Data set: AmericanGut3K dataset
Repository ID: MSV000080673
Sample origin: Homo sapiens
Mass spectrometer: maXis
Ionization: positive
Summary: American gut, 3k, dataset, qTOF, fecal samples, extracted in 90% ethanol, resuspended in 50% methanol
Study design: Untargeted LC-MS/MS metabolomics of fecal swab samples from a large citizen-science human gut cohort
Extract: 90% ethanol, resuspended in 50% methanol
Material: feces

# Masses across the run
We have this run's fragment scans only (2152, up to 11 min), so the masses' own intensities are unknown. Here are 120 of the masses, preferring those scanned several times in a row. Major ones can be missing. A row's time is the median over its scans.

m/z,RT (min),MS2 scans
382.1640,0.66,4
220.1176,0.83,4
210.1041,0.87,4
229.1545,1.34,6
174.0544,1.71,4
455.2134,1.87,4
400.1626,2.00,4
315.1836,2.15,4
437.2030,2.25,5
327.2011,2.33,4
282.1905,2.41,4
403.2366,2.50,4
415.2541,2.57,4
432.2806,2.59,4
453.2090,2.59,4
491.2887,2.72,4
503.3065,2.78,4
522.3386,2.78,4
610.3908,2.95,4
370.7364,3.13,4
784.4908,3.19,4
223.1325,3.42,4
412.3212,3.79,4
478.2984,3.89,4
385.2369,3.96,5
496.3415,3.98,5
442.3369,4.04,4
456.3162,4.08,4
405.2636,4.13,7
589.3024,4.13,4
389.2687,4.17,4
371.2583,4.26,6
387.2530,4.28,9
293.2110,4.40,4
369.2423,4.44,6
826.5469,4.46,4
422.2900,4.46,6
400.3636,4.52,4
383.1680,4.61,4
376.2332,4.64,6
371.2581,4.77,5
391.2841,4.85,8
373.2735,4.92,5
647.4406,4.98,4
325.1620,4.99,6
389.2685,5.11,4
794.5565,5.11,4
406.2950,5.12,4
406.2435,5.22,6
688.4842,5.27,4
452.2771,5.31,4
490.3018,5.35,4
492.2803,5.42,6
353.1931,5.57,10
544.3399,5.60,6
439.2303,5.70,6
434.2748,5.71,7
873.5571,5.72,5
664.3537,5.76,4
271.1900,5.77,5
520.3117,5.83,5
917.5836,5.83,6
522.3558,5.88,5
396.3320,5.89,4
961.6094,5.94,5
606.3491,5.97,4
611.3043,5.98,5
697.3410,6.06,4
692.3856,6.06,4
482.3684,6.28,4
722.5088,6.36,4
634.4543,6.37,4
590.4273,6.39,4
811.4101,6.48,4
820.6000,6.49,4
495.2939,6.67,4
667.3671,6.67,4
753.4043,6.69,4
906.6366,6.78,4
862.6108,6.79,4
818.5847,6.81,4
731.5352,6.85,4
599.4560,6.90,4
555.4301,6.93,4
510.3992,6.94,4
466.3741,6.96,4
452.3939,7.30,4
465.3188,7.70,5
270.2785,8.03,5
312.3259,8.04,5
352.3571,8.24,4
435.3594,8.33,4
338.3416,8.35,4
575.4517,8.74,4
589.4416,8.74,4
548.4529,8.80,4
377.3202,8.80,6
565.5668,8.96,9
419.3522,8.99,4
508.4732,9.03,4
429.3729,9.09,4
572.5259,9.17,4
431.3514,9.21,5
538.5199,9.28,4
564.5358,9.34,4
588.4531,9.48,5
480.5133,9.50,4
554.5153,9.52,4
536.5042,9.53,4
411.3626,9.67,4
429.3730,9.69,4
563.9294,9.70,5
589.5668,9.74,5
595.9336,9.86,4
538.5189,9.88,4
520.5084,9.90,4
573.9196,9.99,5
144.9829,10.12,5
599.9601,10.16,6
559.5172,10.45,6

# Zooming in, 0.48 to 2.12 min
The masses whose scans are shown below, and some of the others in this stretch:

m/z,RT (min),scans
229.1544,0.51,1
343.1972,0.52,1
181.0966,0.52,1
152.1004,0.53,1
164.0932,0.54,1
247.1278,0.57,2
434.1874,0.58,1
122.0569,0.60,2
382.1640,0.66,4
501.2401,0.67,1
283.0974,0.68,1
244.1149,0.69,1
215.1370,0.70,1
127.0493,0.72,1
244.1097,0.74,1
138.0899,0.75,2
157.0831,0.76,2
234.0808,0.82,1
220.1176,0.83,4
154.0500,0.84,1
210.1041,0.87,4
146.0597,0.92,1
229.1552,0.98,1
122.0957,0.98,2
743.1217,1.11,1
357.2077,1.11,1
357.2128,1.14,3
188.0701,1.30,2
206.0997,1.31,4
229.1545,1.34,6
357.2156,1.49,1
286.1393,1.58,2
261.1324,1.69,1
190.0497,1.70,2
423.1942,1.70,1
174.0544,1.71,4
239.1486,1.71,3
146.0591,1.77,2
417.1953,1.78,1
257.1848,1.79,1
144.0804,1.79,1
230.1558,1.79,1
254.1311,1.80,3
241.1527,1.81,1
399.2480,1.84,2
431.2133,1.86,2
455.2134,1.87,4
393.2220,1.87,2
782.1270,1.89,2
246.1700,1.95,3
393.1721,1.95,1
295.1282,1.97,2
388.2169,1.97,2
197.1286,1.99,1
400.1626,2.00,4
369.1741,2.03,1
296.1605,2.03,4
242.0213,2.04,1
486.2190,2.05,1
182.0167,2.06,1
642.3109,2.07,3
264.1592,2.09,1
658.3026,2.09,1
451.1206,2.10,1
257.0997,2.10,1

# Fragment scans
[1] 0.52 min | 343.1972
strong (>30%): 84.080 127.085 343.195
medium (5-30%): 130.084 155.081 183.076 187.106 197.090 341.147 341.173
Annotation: Fragments with one fitting formula: 84.080 C5H10N+. Commonly read as 84.080 (lysine or pipecolate immonium), though other structures fit.

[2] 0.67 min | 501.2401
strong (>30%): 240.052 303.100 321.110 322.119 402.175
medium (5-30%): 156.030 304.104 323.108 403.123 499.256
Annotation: Fragments with one fitting formula: 156.030 C6H6NO4+.

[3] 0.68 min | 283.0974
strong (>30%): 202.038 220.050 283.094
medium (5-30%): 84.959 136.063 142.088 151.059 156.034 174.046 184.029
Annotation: Probably not a sample metabolite as such: calcium adduct ion, CaC11H19N2O4+. This scan alone may not settle the call.

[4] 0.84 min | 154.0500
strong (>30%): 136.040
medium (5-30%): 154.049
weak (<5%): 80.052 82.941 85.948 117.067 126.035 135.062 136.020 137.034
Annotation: C7H8NO3+; most likely C7H7NO3 as [M+H]+. No structure assigned.
Chance of each structure for C7H7NO3 [M+H]+:
- 4-aminosalicylic acid, Nc1ccc(C(=O)O)c(O)c1, p=0.34
- 3-Hydroxyanthranilic acid, Nc1c(O)cccc1C(=O)O, p=0.05
- 5-Aminosalicylic acid, Nc1ccc(O)c(C(=O)O)c1, p=0.04
- none of these, p=0.57
Peak formulas, by exact mass:
- 136.040 C7H6NO2+
- 154.049 precursor

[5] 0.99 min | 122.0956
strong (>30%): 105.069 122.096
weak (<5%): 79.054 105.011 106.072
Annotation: The ion is C8H12N+. Class: Benzene and substituted derivatives.
Peak formulas, by exact mass:
- 105.069 C8H9+
- 122.096 precursor

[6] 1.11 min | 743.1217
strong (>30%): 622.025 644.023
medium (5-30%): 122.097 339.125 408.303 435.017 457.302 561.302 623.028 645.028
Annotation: Fragments with one fitting formula: 122.097 C8H12N+.

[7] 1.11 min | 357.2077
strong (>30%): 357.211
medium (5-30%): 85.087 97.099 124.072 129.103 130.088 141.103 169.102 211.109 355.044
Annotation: Fragments with one fitting formula: 141.103 C7H13N2O+.

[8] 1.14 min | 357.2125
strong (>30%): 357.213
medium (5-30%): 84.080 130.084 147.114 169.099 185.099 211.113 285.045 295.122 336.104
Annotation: Best ion formula, uncertain: C16H29N4O5+. This spectrum alone may not be enough to confirm it.

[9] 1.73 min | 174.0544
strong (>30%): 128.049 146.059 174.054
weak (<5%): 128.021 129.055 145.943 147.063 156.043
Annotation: C10H8NO2+; most likely C10H7NO2 as [M+H]+. No structure assigned.
Chance of each structure for C10H7NO2 [M+H]+:
- 2-quinolinecarboxylic acid, O=C(O)c1ccc2ccccc2n1, p=0.30
- none of these, p=0.70
Peak formulas, by exact mass:
- 128.049 C9H6N+
- 146.059 C9H8NO+
- 156.043 C10H6NO+
- 174.054 precursor

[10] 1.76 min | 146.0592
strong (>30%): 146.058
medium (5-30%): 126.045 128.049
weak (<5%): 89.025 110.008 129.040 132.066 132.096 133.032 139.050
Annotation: Losses from the precursor: H2O to 128.049. Fragments with one fitting formula: 128.049 C9H6N+.

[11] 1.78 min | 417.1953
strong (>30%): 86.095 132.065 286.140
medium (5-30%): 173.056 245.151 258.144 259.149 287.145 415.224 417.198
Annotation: C17H29N4O8+; most likely C17H28N4O8 as [M+H]+. No structure assigned. Class: Carboxylic acids and derivatives.
Chance of each structure for C17H28N4O8 [M+H]+:
- CCC(C)C(NC(=O)C(CC(=O)O)NC(=O)CN)C(=O)N1CC(O)CC1C(=O)O (in silico), p=0.07
- CC(C)CC(NC(=O)CNC(=O)C(N)CC(=O)O)C(=O)N1CC(O)CC1C(=O)O (in silico), p=0.07
- CCC(C)C(NC(=O)CNC(=O)C(N)CC(=O)O)C(=O)N1CC(O)CC1C(=O)O (in silico), p=0.04
- none of these, p=0.82
Peak formulas, by exact mass:
- 132.065 C5H10NO3+
- 173.056 C6H9N2O4+
- 245.151 C11H21N2O4+
- 258.144 C11H20N3O4+
- 286.140 C12H20N3O5+
- 417.198 precursor

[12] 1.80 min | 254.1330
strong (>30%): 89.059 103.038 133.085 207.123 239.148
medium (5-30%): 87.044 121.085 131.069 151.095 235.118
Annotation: Fragments with one fitting formula: 121.085 C5H13O3+, 103.038 C4H7O3+, 89.059 C4H9O2+, 87.044 C4H7O2+. Commonly read as 89.059 (polyethylene glycol unit), though other structures fit.

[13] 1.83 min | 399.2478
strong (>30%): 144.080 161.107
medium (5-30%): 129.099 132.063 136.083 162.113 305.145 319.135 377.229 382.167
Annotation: Fragments with one fitting formula: 161.107 C10H13N2+, 144.080 C10H10N+. Ranked ion formulas (unconfirmed): C19H32N6NaO2+, score 0.35.

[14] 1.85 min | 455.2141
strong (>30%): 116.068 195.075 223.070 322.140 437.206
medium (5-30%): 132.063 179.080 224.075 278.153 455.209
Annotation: No annotation.

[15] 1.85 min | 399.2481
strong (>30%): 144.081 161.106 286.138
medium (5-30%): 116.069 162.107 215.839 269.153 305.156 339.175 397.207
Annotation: Fragments with one fitting formula: 161.106 C10H13N2+, 144.081 C10H10N+. Ranked ion formulas (unconfirmed): C19H32N6NaO2+, score 0.34.

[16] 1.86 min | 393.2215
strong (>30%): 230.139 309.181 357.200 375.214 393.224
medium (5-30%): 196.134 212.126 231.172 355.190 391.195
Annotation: Losses from the precursor: 2 H2O to 357.200.

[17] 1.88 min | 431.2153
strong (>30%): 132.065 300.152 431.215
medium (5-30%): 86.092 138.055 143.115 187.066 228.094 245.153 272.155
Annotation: Fragments with one fitting formula: 138.055 C7H8NO2+, 132.065 C5H10NO3+.

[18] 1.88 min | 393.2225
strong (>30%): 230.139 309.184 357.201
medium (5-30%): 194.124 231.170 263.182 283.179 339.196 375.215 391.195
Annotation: Best ion formula, uncertain: C17H33N2O8+.

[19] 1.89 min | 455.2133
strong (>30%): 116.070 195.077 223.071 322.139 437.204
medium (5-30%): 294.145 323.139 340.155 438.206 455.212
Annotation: Losses from the precursor: H2O to 437.204. Fragments with one fitting formula: 116.070 C5H10NO2+. Ranked ion formulas (unconfirmed): C20H31N4O8+, score 0.32.

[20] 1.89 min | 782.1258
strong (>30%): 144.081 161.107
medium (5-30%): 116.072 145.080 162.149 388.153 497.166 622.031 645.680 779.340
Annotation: Fragments with one fitting formula: 162.149 C8H20NO2+, 161.107 C10H13N2+, 144.081 C10H10N+.

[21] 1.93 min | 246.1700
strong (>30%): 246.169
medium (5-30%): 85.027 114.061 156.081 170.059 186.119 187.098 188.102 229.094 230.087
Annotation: Best ion formula, uncertain: C12H24NO4+.

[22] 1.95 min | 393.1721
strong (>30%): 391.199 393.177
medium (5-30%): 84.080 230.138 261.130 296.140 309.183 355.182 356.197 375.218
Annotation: Losses from the precursor: C5H8O4 to 261.130. Fragments with one fitting formula: 84.080 C5H10N+. Commonly read as 84.080 (lysine or pipecolate immonium), though other structures fit.

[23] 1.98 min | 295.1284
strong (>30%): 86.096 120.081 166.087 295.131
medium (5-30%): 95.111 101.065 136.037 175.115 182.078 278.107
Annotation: Losses from the precursor: C5H7NO3 to 166.087. Fragments with one fitting formula: 120.081 C8H10N+, 86.096 C5H12N+. Commonly read as 120.081 (phenylalanine immonium), 86.096 (leucine or isoleucine immonium), though other structures fit. Ranked ion formulas (unconfirmed): C14H19N2O5+, score 0.22. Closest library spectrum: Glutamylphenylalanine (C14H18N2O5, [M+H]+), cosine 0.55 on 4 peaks; too weak to name it.

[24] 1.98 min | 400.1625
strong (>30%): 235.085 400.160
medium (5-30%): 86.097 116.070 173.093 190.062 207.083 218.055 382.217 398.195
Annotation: Fragments with one fitting formula: 116.070 C5H10NO2+, 86.097 C5H12N+. Commonly read as 86.097 (leucine or isoleucine immonium), though other structures fit.

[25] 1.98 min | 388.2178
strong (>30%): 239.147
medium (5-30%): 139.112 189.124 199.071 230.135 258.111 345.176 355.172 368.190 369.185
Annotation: Fragments with one fitting formula: 139.112 C9H15O+.

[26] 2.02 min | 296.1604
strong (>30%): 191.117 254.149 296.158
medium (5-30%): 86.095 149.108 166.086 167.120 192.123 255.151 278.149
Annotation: C14H22N3O4+; most likely C14H21N3O4 as [M+H]+. No structure assigned. This scan alone may not settle the call.
Peak formulas, by exact mass:
- 166.086 C9H12NO2+
- 191.117 C11H15N2O+
- 254.149 C12H20N3O3+
- 278.149 C14H20N3O3+
- 296.158 precursor

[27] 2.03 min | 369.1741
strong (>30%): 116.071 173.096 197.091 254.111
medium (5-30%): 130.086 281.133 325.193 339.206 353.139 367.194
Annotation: Fragments with one fitting formula: 130.086 C6H12NO2+, 116.071 C5H10NO2+.

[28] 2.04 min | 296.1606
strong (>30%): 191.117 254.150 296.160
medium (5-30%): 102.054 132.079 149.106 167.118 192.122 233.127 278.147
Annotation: Best ion formula, uncertain: C14H22N3O4+.
Peak formulas, by exact mass:
- 102.054 C4H8NO2+
- 149.106 C9H13N2+
- 167.118 C9H15N2O+
- 191.117 C11H15N2O+
- 233.127 C13H17N2O2+
- 254.150 C12H20N3O3+
- 296.160 precursor

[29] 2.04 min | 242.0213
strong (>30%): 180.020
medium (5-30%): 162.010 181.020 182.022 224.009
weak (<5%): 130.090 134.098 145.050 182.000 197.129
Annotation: Ranked ion formulas (unconfirmed): C10H9ClNO4+, score 0.11.

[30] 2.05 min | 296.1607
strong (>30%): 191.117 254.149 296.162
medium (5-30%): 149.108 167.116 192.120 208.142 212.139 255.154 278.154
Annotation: Best ion formula, uncertain: C14H22N3O4+.
Chance of each structure for C14H18N2O4 [M+NH4]+:
- 2-(2-acetamidopropanoylamino)-3-phenylpropanoic acid, CC(=O)NC(C)C(=O)NC(Cc1ccccc1)C(=O)O, p=0.15
- none of these, p=0.85
Peak formulas, by exact mass:
- 149.108 C9H13N2+
- 191.117 C11H15N2O+
- 212.139 C10H18N3O2+
- 254.149 C12H20N3O3+
- 296.162 precursor

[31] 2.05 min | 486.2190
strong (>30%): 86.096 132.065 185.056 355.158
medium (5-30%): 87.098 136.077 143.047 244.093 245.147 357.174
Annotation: Losses from the precursor: C5H7NO3 to 357.174. Fragments with one fitting formula: 132.065 C5H10NO3+, 86.096 C5H12N+. Commonly read as 86.096 (leucine or isoleucine immonium), though other structures fit.

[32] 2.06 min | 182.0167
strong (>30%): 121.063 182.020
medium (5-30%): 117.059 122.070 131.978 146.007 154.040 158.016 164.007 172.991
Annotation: Losses from the precursor: H2O to 164.007.

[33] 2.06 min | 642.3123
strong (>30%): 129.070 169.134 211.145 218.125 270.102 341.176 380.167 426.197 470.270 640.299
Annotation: Fragments with one fitting formula: 169.134 C9H17N2O+, 129.070 C10H9+.

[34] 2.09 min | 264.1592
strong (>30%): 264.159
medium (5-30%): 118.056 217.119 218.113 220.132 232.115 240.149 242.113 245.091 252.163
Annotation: Best ion formula, uncertain: C15H22NO3+.

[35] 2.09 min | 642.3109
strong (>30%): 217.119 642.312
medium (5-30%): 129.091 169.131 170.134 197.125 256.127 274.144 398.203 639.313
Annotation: Best ion formula, uncertain: C27H44N7O11+. This spectrum alone may not be enough to confirm it.
Peak formulas, by exact mass:
- 129.091 C7H13O2+
- 274.144 C16H20NO3+
- 642.312 precursor

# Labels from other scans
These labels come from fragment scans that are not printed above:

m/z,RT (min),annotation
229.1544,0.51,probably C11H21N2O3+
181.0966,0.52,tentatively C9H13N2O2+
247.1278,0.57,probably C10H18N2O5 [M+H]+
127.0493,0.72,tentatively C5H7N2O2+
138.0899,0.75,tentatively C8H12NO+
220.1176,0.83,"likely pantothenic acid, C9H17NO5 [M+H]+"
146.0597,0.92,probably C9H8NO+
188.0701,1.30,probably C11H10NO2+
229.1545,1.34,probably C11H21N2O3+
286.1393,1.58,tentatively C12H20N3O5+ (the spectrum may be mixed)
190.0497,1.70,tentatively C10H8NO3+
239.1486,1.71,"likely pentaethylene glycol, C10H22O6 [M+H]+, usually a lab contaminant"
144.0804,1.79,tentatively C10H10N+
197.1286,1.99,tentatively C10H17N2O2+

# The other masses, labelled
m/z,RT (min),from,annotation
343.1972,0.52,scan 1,unknown
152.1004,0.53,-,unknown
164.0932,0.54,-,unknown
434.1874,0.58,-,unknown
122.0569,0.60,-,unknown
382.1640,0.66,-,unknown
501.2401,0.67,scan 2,unknown
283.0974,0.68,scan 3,probably a calcium adduct ion
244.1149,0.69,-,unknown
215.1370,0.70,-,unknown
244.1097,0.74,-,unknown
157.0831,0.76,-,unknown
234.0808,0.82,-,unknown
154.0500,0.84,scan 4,probably C7H7NO3 [M+H]+
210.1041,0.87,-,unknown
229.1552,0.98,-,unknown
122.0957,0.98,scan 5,C8H12N+
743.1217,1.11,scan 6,unknown
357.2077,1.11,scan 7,unknown
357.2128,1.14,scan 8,tentatively C16H29N4O5+
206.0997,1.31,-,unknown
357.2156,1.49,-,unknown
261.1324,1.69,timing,"probably [M+Na]+ of the molecule that gives 239.1486 (likely pentaethylene glycol), usually a lab contaminant"
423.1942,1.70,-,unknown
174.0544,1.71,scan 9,probably C10H7NO2 [M+H]+
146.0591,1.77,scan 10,unknown
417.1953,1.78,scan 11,probably C17H28N4O8 [M+H]+
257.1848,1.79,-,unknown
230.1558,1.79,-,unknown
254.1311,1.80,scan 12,unknown
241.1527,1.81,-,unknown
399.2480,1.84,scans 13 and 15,unknown
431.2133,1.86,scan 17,unknown
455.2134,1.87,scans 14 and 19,unknown
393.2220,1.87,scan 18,tentatively C17H33N2O8+
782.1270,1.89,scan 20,unknown
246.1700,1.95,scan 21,tentatively C12H24NO4+
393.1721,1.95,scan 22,unknown
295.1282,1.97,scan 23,unknown
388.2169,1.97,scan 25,unknown
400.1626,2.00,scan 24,unknown
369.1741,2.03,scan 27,unknown
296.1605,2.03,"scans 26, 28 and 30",probably C14H21N3O4 [M+H]+
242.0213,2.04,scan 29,unknown
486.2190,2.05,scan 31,unknown
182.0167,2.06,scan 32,unknown
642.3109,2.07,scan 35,tentatively C27H44N7O11+
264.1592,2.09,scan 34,tentatively C15H22NO3+
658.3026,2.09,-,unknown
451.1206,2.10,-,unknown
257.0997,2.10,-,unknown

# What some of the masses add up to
- At 1.71 min, 2 masses probably come from one molecule, likely pentaethylene glycol (C10H22O6), usually a lab contaminant: 239.1486 [M+H]+ and 261.1324 [M+Na]+.